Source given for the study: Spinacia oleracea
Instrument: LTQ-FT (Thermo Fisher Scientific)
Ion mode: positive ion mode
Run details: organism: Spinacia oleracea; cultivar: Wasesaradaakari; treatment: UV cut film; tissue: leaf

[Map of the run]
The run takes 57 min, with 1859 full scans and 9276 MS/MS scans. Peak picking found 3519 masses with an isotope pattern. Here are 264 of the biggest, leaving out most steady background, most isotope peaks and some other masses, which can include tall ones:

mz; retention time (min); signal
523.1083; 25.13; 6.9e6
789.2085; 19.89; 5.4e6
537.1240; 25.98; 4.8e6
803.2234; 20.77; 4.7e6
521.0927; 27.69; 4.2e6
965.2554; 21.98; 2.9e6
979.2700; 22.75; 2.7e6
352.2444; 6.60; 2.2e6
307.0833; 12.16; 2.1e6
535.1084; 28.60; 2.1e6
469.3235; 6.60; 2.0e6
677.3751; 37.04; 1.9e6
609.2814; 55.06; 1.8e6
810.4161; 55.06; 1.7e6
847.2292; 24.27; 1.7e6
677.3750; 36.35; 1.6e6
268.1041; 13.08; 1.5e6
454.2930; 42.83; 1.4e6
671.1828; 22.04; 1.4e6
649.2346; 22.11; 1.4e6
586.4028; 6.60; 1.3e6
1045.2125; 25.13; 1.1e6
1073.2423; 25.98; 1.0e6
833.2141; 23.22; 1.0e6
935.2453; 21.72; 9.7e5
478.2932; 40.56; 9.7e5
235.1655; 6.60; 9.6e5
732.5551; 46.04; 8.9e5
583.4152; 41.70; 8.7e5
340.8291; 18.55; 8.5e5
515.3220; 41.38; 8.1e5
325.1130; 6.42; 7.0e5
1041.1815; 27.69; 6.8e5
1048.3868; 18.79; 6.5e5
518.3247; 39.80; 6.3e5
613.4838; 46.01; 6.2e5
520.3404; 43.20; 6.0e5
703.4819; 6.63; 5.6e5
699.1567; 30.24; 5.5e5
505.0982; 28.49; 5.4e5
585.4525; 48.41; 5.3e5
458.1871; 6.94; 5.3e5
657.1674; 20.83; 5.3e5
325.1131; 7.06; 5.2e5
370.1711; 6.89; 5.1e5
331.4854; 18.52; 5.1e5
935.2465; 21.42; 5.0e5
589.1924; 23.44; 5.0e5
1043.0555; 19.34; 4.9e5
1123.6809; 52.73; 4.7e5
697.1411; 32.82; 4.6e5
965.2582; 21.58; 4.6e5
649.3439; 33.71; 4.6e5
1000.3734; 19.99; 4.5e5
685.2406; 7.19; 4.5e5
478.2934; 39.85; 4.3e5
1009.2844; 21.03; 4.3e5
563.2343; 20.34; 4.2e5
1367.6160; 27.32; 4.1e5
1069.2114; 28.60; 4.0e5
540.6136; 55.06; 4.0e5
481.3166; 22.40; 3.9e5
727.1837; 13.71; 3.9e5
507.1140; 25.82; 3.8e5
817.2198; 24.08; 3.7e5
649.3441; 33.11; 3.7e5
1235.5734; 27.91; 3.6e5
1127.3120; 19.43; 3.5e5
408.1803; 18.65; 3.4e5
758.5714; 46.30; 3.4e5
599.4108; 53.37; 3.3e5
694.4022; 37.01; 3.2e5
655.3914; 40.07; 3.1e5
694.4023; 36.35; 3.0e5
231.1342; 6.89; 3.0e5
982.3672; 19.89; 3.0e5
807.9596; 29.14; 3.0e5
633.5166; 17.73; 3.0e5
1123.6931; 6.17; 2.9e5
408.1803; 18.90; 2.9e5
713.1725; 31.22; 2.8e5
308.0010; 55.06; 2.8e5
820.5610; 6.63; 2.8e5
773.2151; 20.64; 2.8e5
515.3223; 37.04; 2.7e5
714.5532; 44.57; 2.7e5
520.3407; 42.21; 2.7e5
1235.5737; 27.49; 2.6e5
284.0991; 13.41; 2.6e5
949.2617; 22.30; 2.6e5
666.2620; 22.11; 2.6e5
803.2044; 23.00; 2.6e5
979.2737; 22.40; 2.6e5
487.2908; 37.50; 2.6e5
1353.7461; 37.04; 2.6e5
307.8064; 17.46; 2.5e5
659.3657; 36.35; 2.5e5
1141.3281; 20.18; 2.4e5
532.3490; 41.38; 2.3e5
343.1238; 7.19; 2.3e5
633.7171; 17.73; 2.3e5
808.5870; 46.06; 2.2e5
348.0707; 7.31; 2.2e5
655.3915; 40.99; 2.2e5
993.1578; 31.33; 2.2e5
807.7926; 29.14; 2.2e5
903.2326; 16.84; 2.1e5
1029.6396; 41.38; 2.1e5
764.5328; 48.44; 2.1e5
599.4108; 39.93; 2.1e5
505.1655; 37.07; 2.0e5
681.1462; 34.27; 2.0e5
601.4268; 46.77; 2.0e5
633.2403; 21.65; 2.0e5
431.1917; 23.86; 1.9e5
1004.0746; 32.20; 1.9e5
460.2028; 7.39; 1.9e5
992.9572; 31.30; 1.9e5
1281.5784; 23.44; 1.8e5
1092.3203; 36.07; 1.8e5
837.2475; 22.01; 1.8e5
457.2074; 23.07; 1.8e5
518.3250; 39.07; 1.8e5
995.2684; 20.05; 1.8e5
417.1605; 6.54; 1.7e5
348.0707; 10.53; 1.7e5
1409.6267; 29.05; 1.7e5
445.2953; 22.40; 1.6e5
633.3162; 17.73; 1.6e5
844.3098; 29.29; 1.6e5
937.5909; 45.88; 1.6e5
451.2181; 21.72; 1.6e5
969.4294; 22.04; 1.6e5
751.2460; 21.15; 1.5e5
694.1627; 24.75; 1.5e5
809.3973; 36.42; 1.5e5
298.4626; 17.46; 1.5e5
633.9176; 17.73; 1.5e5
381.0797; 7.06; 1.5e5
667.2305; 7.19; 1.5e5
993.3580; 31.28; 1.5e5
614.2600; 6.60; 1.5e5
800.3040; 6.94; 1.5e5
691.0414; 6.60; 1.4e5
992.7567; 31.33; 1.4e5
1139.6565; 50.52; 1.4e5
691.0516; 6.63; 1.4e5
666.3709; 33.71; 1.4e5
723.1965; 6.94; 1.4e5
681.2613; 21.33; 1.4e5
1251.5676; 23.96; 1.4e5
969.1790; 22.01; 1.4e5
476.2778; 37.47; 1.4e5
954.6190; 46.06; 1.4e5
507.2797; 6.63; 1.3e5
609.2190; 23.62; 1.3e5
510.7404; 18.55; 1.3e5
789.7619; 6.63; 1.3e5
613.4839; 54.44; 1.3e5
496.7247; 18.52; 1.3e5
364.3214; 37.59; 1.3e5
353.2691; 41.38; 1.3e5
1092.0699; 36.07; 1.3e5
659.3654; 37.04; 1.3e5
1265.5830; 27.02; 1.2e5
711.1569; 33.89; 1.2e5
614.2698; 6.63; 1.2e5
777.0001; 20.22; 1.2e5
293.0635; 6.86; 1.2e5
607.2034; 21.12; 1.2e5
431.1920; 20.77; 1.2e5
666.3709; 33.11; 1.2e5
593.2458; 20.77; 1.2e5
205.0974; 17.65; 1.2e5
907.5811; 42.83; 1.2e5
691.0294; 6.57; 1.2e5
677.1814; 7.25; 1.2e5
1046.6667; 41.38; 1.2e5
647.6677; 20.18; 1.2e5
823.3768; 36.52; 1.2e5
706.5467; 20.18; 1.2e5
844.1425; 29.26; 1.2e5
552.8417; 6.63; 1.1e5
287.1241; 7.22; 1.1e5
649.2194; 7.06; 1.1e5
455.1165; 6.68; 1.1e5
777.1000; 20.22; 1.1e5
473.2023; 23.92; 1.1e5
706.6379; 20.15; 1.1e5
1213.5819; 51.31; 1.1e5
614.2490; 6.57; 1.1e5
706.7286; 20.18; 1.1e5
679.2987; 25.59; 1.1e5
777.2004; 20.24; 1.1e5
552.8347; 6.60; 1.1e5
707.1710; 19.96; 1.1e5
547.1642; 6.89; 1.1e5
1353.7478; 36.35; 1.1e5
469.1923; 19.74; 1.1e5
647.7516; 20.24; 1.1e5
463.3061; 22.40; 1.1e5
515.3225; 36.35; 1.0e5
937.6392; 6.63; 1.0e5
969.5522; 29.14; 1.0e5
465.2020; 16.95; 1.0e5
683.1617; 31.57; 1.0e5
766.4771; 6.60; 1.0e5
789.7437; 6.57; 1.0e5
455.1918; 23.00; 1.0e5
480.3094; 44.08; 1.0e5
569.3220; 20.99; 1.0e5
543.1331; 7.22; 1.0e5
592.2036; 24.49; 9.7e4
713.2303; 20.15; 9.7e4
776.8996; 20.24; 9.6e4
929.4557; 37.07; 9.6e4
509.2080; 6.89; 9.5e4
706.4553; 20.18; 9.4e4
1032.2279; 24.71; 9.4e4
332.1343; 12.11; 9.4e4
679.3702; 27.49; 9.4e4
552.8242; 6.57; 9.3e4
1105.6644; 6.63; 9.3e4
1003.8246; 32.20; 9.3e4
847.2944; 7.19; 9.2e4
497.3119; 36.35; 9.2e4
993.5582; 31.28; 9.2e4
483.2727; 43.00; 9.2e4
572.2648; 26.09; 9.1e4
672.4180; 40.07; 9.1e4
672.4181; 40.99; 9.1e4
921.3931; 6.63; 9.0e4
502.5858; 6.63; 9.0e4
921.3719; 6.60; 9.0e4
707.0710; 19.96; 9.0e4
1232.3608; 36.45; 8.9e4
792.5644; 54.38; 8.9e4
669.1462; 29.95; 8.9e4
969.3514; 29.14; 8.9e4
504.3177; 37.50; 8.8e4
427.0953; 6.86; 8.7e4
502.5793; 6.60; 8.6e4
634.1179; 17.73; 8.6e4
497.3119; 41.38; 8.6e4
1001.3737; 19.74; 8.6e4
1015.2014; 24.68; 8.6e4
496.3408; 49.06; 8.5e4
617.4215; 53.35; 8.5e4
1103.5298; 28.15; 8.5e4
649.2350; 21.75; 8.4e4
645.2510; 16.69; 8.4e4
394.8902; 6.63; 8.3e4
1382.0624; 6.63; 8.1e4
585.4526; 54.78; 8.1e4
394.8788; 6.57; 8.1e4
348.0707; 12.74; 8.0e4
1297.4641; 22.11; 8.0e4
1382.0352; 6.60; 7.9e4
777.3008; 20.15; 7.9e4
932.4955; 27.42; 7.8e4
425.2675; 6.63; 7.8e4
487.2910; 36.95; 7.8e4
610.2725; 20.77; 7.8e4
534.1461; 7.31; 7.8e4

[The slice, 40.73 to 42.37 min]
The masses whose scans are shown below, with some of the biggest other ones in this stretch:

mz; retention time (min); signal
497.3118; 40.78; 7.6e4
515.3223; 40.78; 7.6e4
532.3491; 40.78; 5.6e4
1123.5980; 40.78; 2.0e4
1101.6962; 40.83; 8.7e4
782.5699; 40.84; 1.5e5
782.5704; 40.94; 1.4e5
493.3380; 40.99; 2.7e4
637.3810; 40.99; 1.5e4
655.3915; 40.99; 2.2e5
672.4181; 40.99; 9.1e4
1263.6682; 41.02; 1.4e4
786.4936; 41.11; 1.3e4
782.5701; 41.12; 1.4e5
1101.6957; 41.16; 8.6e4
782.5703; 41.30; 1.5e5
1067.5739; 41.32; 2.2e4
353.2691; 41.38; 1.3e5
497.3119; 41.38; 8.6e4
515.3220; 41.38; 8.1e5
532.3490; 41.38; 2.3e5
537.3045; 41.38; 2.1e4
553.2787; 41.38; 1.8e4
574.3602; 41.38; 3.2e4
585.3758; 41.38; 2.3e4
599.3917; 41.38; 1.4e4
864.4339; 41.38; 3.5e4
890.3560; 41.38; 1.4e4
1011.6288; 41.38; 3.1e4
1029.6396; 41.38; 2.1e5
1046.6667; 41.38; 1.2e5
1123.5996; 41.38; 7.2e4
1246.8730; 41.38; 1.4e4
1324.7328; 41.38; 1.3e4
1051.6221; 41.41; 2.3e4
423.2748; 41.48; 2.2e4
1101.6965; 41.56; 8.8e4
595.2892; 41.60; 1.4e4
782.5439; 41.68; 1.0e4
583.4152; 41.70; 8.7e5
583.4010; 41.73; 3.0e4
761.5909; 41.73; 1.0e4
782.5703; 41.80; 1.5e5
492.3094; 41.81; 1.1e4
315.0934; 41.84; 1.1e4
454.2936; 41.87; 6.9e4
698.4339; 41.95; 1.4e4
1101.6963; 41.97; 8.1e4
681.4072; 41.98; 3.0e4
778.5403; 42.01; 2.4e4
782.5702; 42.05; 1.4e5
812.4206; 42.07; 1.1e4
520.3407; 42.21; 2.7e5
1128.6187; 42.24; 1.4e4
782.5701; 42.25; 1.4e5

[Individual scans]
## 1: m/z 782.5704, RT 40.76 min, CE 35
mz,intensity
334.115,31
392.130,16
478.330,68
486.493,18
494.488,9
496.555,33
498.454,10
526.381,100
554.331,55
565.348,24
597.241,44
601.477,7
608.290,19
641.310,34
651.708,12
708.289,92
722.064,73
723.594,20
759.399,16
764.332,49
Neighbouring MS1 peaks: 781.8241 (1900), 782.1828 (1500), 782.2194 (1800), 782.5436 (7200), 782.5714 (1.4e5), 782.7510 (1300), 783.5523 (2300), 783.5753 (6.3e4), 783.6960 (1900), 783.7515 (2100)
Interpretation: Ion formula probably C44H81NO8P+. A better scan would help confirm this. Some main peaks are unassigned, so the spectrum may be mixed.

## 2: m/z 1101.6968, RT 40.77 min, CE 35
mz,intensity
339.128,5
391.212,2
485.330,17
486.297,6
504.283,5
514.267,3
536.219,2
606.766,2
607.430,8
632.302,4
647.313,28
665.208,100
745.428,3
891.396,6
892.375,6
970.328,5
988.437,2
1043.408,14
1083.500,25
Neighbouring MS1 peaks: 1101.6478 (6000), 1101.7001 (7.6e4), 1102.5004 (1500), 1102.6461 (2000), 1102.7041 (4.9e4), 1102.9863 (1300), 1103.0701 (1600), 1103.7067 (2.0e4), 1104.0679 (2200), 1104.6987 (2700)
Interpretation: [M+H]+ of C60H92N8O11; a weak lead is Aureobasidin A, CCC(C)C1NC(=O)C2CCCN2C(=O)C(Cc2ccccc2)N(C)C(=O)C(Cc2ccccc2)NC(=O)C(C(C)C)N(C)C(=O)C(C(C)CC)OC(=O)C(C(C)(C)O)N(C)C(=O)C(CC(C)C)NC(=O)C(C(C)C)N(C)C1=O or something close to it.
Candidates for C60H92N8O11 [M+H]+, with the chance of each:
- Aureobasidin A, CCC(C)C1NC(=O)C2CCCN2C(=O)C(Cc2ccccc2)N(C)C(=O)C(Cc2ccccc2)NC(=O)C(C(C)C)N(C)C(=O)C(C(C)CC)OC(=O)C(C(C)(C)O)N(C)C(=O)C(CC(C)C)NC(=O)C(C(C)C)N(C)C1=O (0.43)
- not listed (0.57)

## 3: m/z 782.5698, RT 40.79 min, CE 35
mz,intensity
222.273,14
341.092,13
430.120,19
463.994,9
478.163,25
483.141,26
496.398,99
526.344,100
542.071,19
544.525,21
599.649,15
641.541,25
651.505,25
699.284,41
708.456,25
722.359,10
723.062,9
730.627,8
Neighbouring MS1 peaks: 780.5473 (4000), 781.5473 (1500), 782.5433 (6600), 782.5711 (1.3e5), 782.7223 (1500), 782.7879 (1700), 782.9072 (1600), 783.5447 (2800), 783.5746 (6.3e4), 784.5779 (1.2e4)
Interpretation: Ion formula probably C44H81NO8P+.
Fragment ions:
- 341.092 C19H18O4P+
- 496.398 C29H54NO5+

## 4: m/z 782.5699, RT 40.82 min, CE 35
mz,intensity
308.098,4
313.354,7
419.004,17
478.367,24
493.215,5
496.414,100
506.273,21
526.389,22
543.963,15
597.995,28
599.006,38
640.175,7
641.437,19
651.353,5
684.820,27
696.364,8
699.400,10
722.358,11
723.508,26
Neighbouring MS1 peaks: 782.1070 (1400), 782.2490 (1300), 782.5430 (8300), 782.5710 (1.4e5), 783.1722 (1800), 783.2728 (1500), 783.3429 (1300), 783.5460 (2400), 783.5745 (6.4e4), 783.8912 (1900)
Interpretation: A weak lead: PC 36:4, C44H80NO8P, [M+H]+.

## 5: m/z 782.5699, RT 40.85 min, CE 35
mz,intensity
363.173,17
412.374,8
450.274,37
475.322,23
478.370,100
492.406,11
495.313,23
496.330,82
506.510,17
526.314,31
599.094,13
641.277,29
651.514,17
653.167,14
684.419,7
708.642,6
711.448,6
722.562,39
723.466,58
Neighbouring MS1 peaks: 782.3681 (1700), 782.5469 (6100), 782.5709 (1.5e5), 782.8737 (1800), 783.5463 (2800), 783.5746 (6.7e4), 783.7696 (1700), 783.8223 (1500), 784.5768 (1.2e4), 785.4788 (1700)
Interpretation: Ion formula probably C44H81NO8P+. A better scan would help confirm this.
Fragment ions:
- 492.406 C30H54NO4+

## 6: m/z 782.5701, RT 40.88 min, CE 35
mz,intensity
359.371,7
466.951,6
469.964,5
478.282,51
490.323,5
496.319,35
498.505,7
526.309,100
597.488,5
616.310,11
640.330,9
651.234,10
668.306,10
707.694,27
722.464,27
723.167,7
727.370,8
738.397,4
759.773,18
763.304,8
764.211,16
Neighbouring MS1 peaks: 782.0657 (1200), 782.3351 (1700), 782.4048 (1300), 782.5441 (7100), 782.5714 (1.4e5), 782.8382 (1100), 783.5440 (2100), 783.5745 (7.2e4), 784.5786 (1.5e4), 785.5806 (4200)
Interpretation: Ion formula probably C44H81NO8P+. A better scan would help confirm this.

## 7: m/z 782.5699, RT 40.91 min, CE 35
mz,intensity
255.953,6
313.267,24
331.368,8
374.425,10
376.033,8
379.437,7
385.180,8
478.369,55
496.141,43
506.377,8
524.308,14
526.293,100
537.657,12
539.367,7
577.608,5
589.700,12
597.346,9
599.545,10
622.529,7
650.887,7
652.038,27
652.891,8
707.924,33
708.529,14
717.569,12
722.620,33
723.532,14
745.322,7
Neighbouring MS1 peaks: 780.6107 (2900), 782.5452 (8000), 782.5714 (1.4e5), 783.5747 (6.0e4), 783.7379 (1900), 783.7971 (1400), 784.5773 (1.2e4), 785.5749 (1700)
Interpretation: Ion formula probably C44H81NO8P+. A better scan would help confirm this.
Fragment ions:
- 506.377 C30H53NO3P+
- 524.308 C28H47NO6P+
- 526.293 C27H45NO7P+
- 539.367 C27H56O8P+
- 599.545 C40H71O3+
- 708.529 C41H75NO6P+ loss of C3H6O2
- 723.532 C42H76O7P+ loss of C2H5NO

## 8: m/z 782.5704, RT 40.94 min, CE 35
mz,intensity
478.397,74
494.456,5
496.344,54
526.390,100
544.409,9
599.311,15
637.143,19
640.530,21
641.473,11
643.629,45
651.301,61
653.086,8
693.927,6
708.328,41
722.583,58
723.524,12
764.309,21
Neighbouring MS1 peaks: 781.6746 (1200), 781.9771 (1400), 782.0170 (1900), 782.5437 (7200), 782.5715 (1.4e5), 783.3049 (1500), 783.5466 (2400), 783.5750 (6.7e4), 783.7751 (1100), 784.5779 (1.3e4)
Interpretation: Ion formula probably C44H81NO8P+.
Fragment ions:
- 494.456 C31H60NO3+
- 496.344 C24H51NO7P+
- 526.390 C26H57NO7P+
- 544.409 C30H59NO5P+

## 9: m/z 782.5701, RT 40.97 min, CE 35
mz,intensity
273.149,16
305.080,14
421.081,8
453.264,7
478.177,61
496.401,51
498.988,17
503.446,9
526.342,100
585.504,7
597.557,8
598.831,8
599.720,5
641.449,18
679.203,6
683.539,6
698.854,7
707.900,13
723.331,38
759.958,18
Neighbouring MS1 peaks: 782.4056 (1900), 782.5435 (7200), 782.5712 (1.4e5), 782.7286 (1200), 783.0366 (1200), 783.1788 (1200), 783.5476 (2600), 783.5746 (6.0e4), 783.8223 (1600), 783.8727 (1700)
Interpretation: Ion formula probably C44H81NO8P+. A better scan would help confirm this.
Fragment ions:
- 496.401 C29H54NO5+
- 503.446 C33H59O3+
- 641.449 C36H66O7P+

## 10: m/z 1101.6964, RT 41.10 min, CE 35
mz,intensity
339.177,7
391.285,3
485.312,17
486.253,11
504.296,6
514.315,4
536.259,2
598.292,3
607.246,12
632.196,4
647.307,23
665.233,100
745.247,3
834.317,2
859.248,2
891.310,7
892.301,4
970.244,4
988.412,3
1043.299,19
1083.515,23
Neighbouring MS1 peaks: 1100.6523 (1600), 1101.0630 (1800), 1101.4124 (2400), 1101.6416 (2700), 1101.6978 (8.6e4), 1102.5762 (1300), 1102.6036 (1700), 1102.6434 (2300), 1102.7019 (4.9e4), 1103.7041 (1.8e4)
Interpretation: [M+H]+ of C60H92N8O11; a weak lead is Aureobasidin A, CCC(C)C1NC(=O)C2CCCN2C(=O)C(Cc2ccccc2)N(C)C(=O)C(Cc2ccccc2)NC(=O)C(C(C)C)N(C)C(=O)C(C(C)CC)OC(=O)C(C(C)(C)O)N(C)C(=O)C(CC(C)C)NC(=O)C(C(C)C)N(C)C1=O or something close to it.
Fragment ions:
- 665.233 C30H33N8O10+

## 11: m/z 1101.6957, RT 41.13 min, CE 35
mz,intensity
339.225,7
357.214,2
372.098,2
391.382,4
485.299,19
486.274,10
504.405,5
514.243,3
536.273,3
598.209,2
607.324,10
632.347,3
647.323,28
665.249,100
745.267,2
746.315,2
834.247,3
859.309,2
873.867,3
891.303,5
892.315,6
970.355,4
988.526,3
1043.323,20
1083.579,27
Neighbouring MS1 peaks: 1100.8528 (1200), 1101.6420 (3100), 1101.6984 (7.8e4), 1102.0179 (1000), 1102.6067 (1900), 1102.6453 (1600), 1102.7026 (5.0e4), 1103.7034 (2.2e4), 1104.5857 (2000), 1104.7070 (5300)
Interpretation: [M+H]+ of C60H92N8O11; a weak lead is Aureobasidin A, CCC(C)C1NC(=O)C2CCCN2C(=O)C(Cc2ccccc2)N(C)C(=O)C(Cc2ccccc2)NC(=O)C(C(C)C)N(C)C(=O)C(C(C)CC)OC(=O)C(C(C)(C)O)N(C)C(=O)C(CC(C)C)NC(=O)C(C(C)C)N(C)C1=O or something close to it.
Fragment ions:
- 391.382 C24H47N4+
- 665.249 C33H37N4O11+

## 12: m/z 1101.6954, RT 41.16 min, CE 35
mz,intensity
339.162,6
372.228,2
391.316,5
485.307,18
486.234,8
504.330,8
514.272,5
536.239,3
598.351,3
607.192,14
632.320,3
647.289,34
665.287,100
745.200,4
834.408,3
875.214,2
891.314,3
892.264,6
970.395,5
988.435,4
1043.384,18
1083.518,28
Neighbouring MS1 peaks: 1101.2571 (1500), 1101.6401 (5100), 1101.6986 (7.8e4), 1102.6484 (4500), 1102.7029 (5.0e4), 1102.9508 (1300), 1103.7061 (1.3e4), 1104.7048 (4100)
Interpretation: [M+H]+ of C60H92N8O11; a weak lead is Aureobasidin A, CCC(C)C1NC(=O)C2CCCN2C(=O)C(Cc2ccccc2)N(C)C(=O)C(Cc2ccccc2)NC(=O)C(C(C)C)N(C)C(=O)C(C(C)CC)OC(=O)C(C(C)(C)O)N(C)C(=O)C(CC(C)C)NC(=O)C(C(C)C)N(C)C1=O or something close to it.

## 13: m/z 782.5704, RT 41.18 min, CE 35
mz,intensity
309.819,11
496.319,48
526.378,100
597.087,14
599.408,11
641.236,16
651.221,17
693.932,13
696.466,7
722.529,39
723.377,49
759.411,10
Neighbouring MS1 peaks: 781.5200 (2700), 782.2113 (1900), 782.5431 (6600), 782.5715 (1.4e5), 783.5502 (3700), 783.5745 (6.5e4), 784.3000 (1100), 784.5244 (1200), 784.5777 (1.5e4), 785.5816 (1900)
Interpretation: A weak lead: PC 36:4, C44H80NO8P, [M+H]+.
Fragment ions:
- 496.319 C27H47NO5P+
- 599.408 C33H60O7P+
- 696.466 C38H67NO8P+ loss of C6H14

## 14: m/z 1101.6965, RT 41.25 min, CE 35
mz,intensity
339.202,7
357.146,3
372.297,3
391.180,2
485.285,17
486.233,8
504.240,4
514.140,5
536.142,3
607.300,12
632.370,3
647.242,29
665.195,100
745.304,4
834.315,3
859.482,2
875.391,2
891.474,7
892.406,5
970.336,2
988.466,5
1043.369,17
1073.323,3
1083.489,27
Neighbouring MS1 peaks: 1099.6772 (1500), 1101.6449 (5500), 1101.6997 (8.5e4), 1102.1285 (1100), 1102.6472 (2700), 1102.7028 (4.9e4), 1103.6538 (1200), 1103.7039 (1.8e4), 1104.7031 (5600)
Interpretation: [M+H]+ of C60H92N8O11; a weak lead is Aureobasidin A, CCC(C)C1NC(=O)C2CCCN2C(=O)C(Cc2ccccc2)N(C)C(=O)C(Cc2ccccc2)NC(=O)C(C(C)C)N(C)C(=O)C(C(C)CC)OC(=O)C(C(C)(C)O)N(C)C(=O)C(CC(C)C)NC(=O)C(C(C)C)N(C)C1=O or something close to it.
Candidates for C60H92N8O11 [M+H]+, with the chance of each:
- Aureobasidin A, CCC(C)C1NC(=O)C2CCCN2C(=O)C(Cc2ccccc2)N(C)C(=O)C(Cc2ccccc2)NC(=O)C(C(C)C)N(C)C(=O)C(C(C)CC)OC(=O)C(C(C)(C)O)N(C)C(=O)C(CC(C)C)NC(=O)C(C(C)C)N(C)C1=O (0.32)
- not listed (0.68)
Fragment ions:
- 665.195 C29H29N8O11+

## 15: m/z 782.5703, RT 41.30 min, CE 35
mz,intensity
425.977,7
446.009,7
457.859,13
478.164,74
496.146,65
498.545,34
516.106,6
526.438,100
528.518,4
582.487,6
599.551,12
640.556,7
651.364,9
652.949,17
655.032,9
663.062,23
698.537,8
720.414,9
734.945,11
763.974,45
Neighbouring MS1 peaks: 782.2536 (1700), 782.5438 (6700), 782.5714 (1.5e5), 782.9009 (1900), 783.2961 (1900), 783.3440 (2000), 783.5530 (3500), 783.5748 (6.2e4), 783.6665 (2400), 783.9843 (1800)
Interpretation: A weak lead: PC 36:4, C44H80NO8P, [M+H]+. Some main peaks are unassigned, so the spectrum may be mixed.

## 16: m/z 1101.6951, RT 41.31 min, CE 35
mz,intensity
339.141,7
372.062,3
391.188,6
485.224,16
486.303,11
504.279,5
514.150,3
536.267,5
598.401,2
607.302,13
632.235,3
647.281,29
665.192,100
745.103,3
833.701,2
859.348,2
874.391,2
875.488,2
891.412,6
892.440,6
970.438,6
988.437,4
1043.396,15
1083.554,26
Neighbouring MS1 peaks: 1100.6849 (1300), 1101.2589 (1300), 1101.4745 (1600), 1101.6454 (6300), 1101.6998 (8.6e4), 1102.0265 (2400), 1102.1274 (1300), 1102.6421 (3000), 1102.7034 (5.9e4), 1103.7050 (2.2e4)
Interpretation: [M+H]+ of C60H92N8O11; a weak lead is Aureobasidin A, CCC(C)C1NC(=O)C2CCCN2C(=O)C(Cc2ccccc2)N(C)C(=O)C(Cc2ccccc2)NC(=O)C(C(C)C)N(C)C(=O)C(C(C)CC)OC(=O)C(C(C)(C)O)N(C)C(=O)C(CC(C)C)NC(=O)C(C(C)C)N(C)C1=O or something close to it.
Fragment ions:
- 665.192 C29H29N8O11+

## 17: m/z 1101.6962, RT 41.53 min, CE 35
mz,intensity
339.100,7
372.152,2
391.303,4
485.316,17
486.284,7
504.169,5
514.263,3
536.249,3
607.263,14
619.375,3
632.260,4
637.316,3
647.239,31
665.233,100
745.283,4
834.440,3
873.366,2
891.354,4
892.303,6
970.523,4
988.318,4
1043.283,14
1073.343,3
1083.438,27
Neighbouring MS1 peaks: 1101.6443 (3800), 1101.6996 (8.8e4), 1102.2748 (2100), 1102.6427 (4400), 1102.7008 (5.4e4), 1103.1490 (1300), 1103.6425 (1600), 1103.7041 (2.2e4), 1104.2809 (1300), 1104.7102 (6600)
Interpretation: [M+H]+ of C60H92N8O11; a weak lead is Aureobasidin A, CCC(C)C1NC(=O)C2CCCN2C(=O)C(Cc2ccccc2)N(C)C(=O)C(Cc2ccccc2)NC(=O)C(C(C)C)N(C)C(=O)C(C(C)CC)OC(=O)C(C(C)(C)O)N(C)C(=O)C(CC(C)C)NC(=O)C(C(C)C)N(C)C1=O or something close to it.
Fragment ions:
- 665.233 C30H33N8O10+

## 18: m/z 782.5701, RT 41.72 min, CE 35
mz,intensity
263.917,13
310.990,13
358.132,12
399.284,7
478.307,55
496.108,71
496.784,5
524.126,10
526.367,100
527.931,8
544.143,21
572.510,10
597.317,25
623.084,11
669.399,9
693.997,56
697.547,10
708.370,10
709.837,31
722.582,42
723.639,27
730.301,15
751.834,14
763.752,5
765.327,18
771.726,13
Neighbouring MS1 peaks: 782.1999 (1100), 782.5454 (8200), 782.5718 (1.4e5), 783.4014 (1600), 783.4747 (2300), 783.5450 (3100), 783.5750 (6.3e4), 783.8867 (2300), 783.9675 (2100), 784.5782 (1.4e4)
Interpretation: A weak lead: PC 36:4, C44H80NO8P, [M+H]+. Some main peaks are unassigned, so the spectrum may be mixed.

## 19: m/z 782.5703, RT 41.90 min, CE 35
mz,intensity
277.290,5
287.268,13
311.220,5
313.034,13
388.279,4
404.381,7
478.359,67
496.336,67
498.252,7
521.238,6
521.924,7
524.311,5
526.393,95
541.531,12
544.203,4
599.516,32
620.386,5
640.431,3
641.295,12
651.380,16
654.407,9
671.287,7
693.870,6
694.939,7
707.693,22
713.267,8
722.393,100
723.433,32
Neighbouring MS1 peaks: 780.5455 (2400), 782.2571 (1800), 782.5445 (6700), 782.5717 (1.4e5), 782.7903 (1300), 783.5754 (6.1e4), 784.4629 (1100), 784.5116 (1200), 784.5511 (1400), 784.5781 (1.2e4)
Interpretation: Ion formula probably C44H81NO8P+. Some main peaks are unassigned, so the spectrum may be mixed.

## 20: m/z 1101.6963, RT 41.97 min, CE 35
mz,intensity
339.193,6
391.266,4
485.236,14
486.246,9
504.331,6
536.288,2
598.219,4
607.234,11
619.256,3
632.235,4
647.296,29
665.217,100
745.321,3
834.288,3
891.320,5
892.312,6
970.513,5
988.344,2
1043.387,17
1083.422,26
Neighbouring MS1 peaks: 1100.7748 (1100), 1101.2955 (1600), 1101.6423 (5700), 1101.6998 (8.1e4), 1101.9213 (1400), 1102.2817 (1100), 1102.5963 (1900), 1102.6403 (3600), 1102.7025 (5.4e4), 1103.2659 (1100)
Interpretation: [M+H]+ of C60H92N8O11; a weak lead is Aureobasidin A, CCC(C)C1NC(=O)C2CCCN2C(=O)C(Cc2ccccc2)N(C)C(=O)C(Cc2ccccc2)NC(=O)C(C(C)C)N(C)C(=O)C(C(C)CC)OC(=O)C(C(C)(C)O)N(C)C(=O)C(CC(C)C)NC(=O)C(C(C)C)N(C)C1=O or something close to it. A better scan would help confirm this.
Fragment ions:
- 665.217 C31H33N6O11+

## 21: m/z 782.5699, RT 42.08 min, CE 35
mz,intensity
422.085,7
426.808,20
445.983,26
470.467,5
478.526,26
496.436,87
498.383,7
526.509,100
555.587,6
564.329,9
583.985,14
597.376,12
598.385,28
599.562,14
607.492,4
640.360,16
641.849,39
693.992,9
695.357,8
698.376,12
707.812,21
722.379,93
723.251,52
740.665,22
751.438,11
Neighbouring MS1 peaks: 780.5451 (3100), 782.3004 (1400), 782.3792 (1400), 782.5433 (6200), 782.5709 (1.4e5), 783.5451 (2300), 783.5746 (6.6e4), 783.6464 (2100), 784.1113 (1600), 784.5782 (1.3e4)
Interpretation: A weak lead: PC 36:4, C44H80NO8P, [M+H]+. Some main peaks are unassigned, so the spectrum may be mixed.

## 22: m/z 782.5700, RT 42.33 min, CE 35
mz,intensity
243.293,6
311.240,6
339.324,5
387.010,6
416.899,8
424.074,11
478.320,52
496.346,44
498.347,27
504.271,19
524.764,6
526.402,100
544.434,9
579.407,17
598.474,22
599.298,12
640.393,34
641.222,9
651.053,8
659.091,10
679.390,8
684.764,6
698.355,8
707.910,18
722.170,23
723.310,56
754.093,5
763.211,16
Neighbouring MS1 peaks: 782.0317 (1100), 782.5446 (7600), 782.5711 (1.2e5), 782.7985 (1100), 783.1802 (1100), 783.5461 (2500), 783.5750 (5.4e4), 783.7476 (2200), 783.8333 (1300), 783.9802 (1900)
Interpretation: A weak lead: PC 36:4, C44H80NO8P, [M+H]+.
Fragment ions:
- 311.240 C22H31O+
- 339.324 C22H43O2+
- 504.271 C24H43NO8P+
- 526.402 C30H57NO4P+
- 544.434 C34H58NO4+
- 579.407 C30H60O8P+
- 640.393 C34H59NO8P+

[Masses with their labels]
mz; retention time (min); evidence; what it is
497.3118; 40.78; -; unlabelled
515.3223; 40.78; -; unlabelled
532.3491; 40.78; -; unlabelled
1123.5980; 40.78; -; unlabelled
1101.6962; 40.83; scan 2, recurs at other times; tentatively Aureobasidin A or an isomer, C60H92N8O11 [M+H]+ (perhaps background, or a peak's tail)
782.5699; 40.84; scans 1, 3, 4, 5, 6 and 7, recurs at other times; tentatively PC 36:4, C44H80NO8P [M+H]+ (perhaps background, or a peak's tail)
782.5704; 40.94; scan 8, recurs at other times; tentatively C44H81NO8P+ (perhaps background, or a peak's tail)
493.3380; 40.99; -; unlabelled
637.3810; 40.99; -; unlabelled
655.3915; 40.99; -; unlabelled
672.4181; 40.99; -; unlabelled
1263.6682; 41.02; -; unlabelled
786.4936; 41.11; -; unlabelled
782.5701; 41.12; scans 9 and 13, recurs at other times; tentatively PC 36:4, C44H80NO8P [M+H]+ (perhaps background, or a peak's tail)
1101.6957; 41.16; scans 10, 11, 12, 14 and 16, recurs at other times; tentatively Aureobasidin A or an isomer, C60H92N8O11 [M+H]+ (perhaps background, or a peak's tail)
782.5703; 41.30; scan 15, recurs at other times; tentatively PC 36:4, C44H80NO8P [M+H]+ (the spectrum may be mixed) (perhaps background, or a peak's tail)
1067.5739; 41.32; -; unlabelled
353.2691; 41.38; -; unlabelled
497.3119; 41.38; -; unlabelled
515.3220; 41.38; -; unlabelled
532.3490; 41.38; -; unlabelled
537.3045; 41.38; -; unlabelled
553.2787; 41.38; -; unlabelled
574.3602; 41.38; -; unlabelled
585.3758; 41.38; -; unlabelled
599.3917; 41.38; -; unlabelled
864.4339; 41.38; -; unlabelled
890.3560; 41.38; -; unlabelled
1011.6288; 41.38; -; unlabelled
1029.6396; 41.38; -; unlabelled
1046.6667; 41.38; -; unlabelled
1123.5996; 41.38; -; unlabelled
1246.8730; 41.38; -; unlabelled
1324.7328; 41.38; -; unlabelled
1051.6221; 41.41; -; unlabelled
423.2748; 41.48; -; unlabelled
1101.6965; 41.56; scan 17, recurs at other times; tentatively Aureobasidin A or an isomer, C60H92N8O11 [M+H]+ (perhaps background, or a peak's tail)
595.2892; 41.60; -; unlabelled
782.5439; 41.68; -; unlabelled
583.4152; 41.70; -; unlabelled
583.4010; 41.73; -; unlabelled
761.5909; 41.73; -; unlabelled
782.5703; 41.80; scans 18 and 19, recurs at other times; tentatively PC 36:4, C44H80NO8P [M+H]+ (the spectrum may be mixed) (perhaps background, or a peak's tail)
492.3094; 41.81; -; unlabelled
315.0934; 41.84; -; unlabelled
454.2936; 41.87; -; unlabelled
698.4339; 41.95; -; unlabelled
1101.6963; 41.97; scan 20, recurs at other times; tentatively Aureobasidin A or an isomer, C60H92N8O11 [M+H]+ (perhaps background, or a peak's tail)
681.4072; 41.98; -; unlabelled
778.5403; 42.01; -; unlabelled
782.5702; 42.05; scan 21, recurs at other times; tentatively PC 36:4, C44H80NO8P [M+H]+ (the spectrum may be mixed) (perhaps background, or a peak's tail)
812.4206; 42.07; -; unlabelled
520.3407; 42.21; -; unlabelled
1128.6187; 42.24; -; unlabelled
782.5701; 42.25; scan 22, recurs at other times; tentatively PC 36:4, C44H80NO8P [M+H]+ (perhaps background, or a peak's tail)